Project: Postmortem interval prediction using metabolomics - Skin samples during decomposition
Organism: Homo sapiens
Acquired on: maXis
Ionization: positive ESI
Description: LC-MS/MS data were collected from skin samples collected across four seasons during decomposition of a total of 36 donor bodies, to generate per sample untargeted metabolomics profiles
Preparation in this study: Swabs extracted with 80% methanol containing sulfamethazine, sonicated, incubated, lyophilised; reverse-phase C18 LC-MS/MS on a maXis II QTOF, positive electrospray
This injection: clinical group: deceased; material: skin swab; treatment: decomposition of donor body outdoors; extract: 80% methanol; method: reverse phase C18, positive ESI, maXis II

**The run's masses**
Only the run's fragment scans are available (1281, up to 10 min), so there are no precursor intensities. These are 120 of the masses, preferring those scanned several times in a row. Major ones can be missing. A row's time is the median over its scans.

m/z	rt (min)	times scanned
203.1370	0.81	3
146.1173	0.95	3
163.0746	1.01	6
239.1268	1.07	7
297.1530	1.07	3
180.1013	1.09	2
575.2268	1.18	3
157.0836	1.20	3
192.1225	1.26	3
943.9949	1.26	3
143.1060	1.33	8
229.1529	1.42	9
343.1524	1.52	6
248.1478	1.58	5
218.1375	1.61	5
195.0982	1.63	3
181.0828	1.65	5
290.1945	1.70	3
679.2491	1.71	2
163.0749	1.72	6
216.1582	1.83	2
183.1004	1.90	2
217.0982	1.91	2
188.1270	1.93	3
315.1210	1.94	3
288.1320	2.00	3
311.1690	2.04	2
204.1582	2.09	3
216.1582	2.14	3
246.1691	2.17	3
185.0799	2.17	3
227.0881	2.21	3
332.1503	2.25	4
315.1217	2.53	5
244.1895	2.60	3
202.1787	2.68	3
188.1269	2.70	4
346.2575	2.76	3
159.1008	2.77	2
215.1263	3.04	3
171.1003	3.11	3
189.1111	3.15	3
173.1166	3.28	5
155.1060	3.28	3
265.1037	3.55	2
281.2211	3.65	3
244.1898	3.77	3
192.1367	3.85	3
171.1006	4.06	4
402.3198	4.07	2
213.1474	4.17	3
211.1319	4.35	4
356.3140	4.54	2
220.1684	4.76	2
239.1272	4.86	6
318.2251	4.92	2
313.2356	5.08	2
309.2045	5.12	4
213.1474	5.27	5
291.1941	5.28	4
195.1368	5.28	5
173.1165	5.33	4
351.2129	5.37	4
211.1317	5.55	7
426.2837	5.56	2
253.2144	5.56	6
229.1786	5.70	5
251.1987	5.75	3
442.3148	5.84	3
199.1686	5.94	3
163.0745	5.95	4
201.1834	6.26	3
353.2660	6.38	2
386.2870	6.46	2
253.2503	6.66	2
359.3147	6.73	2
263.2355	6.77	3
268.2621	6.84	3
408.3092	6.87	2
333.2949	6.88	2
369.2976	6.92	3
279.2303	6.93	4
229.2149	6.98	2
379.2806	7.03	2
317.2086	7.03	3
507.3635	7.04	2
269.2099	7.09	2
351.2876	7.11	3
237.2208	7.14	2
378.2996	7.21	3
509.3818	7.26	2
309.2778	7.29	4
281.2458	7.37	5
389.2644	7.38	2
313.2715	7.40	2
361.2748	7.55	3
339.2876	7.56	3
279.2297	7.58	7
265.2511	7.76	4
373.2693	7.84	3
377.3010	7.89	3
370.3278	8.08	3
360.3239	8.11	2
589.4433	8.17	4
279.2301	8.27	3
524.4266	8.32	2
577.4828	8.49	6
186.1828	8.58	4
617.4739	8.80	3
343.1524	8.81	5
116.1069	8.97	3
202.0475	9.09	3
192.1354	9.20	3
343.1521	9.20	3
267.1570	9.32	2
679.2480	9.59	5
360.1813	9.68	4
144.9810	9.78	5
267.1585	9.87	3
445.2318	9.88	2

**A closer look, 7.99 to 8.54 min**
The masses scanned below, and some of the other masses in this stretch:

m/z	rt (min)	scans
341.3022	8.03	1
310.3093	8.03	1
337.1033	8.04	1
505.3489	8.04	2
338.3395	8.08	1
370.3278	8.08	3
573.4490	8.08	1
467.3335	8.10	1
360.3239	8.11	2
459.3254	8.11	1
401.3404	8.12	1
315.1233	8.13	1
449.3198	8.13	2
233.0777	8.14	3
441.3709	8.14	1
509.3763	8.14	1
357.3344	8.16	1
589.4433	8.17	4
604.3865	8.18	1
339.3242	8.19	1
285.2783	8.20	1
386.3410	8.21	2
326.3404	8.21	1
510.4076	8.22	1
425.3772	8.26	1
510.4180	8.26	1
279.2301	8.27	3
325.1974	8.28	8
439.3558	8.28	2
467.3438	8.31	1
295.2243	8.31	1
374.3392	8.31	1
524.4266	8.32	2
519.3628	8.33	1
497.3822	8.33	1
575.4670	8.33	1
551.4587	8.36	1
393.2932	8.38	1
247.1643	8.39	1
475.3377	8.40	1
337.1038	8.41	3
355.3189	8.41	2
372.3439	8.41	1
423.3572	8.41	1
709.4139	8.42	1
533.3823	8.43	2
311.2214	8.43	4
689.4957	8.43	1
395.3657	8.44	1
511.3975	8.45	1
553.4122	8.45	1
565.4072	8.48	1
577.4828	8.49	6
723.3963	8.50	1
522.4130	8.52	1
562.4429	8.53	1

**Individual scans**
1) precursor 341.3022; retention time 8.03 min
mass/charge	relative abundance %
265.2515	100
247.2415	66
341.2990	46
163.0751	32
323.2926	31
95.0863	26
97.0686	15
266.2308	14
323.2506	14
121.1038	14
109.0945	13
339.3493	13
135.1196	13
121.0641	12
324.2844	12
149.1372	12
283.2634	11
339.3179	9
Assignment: Ion formula probably C21H41O3+. Estimated probability 0.85.
Peaks: 95.0863 C7H11+; 121.0641 C8H9O+; 247.2415 C18H31+; 265.2515 C18H33O+; 283.2634 C18H35O2+; 323.2926 C21H39O2+

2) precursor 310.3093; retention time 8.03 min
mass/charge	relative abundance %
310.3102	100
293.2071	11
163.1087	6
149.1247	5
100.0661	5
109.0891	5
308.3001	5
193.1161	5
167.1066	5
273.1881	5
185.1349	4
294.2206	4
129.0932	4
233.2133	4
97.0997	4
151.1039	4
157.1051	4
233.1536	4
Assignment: Ion formula probably C20H40NO+. A better scan would help confirm this.

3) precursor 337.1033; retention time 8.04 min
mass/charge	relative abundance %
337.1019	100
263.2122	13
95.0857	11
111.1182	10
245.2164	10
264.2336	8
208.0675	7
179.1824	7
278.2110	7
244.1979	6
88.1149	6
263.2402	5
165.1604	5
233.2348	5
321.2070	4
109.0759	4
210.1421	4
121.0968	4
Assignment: The ion is C18H18NaO5+. Another ion of the same compound would help confirm this.

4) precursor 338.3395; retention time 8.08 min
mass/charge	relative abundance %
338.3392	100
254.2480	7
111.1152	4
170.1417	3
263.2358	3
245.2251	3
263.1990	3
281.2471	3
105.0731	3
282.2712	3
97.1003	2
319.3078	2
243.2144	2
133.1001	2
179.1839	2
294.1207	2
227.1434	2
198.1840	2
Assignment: The ion is C22H44NO+. A better scan would help confirm this.

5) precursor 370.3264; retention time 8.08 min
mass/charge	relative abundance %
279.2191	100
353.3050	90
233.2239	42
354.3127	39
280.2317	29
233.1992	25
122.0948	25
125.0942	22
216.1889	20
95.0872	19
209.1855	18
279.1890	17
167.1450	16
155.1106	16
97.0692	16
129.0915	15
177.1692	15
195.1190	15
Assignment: By mass alone: 167.1450 C11H19O+, 95.0872 C7H11+.

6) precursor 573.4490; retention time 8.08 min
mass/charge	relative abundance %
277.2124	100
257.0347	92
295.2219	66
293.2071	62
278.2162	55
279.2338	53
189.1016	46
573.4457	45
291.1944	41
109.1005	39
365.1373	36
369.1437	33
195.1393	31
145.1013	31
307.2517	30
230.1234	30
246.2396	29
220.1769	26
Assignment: Ion formula probably C36H61O5+. A better scan would help confirm this. Some main peaks are unassigned, so the spectrum may be mixed.

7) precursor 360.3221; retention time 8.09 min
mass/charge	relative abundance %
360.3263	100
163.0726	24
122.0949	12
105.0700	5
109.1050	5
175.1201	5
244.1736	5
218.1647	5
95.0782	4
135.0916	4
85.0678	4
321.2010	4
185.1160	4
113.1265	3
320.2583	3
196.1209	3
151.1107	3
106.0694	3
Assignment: The ion is C24H42NO+. A better scan would help confirm this.

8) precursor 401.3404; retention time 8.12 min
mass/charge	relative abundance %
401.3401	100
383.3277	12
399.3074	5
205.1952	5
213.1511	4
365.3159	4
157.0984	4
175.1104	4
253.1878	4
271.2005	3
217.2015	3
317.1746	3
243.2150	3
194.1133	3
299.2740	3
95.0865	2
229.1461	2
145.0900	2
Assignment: Ion formula probably C27H45O2+.

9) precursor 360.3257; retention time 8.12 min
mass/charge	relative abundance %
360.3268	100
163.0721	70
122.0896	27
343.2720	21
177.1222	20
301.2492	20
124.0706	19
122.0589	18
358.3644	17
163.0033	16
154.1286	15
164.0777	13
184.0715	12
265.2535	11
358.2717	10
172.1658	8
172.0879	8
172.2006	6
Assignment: The ion is C24H42NO+. A better scan would help confirm this. Some main peaks are unassigned, so the spectrum may be mixed.

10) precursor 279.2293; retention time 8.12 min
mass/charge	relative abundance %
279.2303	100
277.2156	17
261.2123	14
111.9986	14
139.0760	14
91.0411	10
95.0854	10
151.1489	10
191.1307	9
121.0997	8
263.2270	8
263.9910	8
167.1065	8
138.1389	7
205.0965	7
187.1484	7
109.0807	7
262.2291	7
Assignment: Ion formula probably C18H31O2+. A better scan would help confirm this.

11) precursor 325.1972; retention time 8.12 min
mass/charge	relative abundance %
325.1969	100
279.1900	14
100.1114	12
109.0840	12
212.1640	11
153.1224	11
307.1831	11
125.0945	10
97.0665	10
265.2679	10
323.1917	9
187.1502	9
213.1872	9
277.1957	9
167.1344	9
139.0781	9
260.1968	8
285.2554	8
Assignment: Mass differences fit CH4S to 277.1957. By mass alone: 100.1114 C6H14N+, 97.0665 C6H9O+.

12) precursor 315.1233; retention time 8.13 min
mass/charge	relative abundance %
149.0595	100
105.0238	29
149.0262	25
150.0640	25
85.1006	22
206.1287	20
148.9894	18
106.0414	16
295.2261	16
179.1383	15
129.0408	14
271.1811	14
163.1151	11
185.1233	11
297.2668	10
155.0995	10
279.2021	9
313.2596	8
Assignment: Ion formula probably C18H19O5+. A better scan would help confirm this. Some main peaks are unassigned, so the spectrum may be mixed.

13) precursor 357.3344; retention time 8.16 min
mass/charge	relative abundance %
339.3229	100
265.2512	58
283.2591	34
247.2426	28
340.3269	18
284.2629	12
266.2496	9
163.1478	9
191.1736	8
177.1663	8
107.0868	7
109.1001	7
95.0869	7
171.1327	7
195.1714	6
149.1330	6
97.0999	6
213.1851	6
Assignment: Ion formula probably C22H45O3+. A better scan would help confirm this. Some main peaks are unassigned, so the spectrum may be mixed.

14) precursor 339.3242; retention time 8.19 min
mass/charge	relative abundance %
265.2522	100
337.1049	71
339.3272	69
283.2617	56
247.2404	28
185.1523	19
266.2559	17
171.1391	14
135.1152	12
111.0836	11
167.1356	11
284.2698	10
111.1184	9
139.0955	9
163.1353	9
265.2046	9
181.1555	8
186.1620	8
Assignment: The ion is C22H43O2+. Estimated probability 0.90. Likely class: Fatty Acyls.
Peaks: 111.1184 C8H15+; 135.1152 C10H15+; 171.1391 C10H19O2+; 185.1523 C11H21O2+; 265.2522 C18H33O+; 283.2617 C18H35O2+; 339.3272 precursor

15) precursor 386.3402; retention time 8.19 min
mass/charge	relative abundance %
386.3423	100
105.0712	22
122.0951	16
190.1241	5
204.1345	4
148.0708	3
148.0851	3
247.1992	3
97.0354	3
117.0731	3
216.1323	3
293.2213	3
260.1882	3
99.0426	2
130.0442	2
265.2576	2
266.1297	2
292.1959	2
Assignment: Ion C26H44NO+, likely [M+H]+ of C26H43NO; structure open. Estimated probability 0.83.
Peaks: 105.0712 C8H9+; 122.0951 C8H12N+; 190.1241 C12H16NO+; 386.3423 precursor

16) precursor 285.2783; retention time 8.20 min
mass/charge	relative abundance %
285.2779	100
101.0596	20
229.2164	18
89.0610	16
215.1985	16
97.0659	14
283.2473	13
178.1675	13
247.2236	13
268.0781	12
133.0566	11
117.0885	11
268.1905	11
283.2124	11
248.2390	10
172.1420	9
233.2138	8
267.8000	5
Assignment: Ion formula probably C18H37O2+.

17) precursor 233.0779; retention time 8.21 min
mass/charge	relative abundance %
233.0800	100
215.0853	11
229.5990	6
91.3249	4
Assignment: Ion formula probably C11H14NaO4+. Another ion of the same compound would help confirm this.

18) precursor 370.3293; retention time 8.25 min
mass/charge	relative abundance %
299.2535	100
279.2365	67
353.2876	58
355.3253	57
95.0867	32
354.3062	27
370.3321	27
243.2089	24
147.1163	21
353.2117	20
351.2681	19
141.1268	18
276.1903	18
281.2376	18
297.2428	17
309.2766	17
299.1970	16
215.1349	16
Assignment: By mass alone: 95.0867 C7H11+.

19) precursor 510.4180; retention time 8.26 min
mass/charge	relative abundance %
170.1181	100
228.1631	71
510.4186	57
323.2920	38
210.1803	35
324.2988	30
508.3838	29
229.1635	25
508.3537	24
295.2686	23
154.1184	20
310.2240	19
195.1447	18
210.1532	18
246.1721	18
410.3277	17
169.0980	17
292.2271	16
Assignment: No annotation.

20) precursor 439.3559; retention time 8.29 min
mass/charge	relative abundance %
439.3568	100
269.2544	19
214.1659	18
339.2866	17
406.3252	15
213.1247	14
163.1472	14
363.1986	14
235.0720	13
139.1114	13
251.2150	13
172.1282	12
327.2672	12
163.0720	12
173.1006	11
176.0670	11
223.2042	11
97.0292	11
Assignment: Ion formula probably C30H47O2+. A better scan would help confirm this.

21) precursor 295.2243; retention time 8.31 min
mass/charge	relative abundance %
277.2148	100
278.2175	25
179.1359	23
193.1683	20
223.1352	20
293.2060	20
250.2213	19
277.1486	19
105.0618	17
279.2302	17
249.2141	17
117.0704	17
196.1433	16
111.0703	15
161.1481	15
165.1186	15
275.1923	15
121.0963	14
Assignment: The ion is C18H31O3+. A better scan would help confirm this. Some main peaks are unassigned, so the spectrum may be mixed.

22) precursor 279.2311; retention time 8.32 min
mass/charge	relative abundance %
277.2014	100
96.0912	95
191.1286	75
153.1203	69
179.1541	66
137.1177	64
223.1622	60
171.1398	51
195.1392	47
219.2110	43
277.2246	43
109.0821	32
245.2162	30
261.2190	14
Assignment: Mass differences fit C2H4O2 to 219.2110. By mass alone: 171.1398 C10H19O2+.

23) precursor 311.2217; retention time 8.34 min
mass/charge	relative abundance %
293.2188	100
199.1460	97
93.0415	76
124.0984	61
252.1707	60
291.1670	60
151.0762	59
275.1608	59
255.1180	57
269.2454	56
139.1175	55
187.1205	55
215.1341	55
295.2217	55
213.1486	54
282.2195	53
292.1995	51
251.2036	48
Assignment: Mass differences fit C2H4O2 to 251.2036.

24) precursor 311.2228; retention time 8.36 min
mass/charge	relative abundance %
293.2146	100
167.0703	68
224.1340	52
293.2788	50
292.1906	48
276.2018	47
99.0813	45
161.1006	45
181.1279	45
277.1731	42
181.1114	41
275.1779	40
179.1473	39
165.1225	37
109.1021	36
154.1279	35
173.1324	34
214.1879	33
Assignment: Mass differences fit H2O to 293.2146. By mass alone: 109.1021 C8H13+.

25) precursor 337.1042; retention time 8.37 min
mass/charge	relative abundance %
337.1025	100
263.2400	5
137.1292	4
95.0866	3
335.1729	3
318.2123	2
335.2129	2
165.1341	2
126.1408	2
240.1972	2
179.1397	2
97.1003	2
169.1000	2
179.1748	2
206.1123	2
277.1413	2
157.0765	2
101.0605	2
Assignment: Ion formula probably C18H18NaO5+. Another ion of the same compound would help confirm this.

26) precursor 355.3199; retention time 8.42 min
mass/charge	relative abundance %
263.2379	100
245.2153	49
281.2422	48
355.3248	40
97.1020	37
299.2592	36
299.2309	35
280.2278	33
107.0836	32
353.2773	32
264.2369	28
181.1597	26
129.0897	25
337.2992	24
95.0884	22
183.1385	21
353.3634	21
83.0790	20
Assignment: Mass differences fit C4H8 to 299.2592. By mass alone: 97.1020 C7H13+.

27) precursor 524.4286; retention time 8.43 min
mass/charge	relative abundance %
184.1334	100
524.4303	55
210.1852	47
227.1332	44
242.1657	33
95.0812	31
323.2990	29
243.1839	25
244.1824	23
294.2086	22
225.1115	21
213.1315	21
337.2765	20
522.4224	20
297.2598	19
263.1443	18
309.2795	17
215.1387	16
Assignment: Ion formula probably C31H58NO5+. Estimated probability 0.54.
Peaks: 184.1334 C10H18NO2+; 210.1852 C13H24NO+; 225.1115 C12H17O4+; 294.2086 C17H28NO3+; 309.2795 C20H37O2+; 337.2765 C21H37O3+; 524.4303 precursor

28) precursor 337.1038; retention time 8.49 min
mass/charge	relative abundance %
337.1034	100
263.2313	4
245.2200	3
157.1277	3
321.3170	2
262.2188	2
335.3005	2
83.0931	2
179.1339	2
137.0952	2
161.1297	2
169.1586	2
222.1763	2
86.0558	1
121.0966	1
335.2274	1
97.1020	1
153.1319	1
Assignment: Ion formula probably C18H18NaO5+. Another ion of the same compound would help confirm this.

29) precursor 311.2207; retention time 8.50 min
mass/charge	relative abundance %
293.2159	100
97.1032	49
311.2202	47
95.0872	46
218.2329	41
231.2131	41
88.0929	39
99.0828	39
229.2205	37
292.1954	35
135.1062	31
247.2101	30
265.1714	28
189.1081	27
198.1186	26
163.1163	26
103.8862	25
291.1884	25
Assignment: By mass alone: 95.0872 C7H11+.

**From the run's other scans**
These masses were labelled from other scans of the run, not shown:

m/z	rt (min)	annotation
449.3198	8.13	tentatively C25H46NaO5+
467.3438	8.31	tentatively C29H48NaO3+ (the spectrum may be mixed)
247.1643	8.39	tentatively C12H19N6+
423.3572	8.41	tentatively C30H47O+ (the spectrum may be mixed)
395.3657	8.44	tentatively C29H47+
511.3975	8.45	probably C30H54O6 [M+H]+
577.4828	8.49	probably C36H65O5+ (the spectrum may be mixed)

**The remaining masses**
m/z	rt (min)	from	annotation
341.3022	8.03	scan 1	tentatively C21H41O3+
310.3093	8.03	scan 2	tentatively C20H40NO+
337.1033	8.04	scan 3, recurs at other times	probably C18H18NaO5+ (perhaps background, or a peak's tail)
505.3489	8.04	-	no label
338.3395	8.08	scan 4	probably C22H44NO+
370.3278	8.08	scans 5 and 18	no label
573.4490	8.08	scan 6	tentatively C36H61O5+ (the spectrum may be mixed)
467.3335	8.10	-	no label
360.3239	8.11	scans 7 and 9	probably C24H42NO+
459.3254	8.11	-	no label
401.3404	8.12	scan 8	tentatively C27H45O2+
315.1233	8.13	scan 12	tentatively C18H19O5+ (the spectrum may be mixed)
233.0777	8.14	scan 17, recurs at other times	tentatively C11H14NaO4+ (perhaps background, or a peak's tail)
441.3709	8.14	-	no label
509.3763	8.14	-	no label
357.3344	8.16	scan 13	tentatively C22H45O3+ (the spectrum may be mixed)
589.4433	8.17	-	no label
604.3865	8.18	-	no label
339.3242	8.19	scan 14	C22H43O2+
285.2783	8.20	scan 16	tentatively C18H37O2+
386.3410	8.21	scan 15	probably C26H43NO [M+H]+
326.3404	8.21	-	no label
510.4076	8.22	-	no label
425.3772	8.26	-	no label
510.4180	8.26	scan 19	no label
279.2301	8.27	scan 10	tentatively C18H31O2+
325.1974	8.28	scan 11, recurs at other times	no label (perhaps background, or a peak's tail)
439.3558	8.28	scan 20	tentatively C30H47O2+
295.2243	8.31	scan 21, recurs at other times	probably C18H31O3+ (the spectrum may be mixed) (perhaps background, or a peak's tail)
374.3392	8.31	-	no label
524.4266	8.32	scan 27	tentatively C31H58NO5+
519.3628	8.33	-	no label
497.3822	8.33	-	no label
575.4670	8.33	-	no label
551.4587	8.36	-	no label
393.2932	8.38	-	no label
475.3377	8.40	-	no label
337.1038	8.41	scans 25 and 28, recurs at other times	tentatively C18H18NaO5+ (perhaps background, or a peak's tail)
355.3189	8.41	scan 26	no label
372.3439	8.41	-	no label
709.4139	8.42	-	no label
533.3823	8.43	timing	probably [M+Na]+ of the molecule that gives 511.3975 (C30H54O6)
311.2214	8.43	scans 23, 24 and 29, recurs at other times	no label (perhaps background, or a peak's tail)
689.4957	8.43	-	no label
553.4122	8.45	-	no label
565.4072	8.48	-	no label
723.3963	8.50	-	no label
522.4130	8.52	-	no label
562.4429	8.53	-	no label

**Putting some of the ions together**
- At 8.45 min, 2 masses probably come from one molecule, C30H54O6: 511.3975 [M+H]+ and 533.3823 [M+Na]+.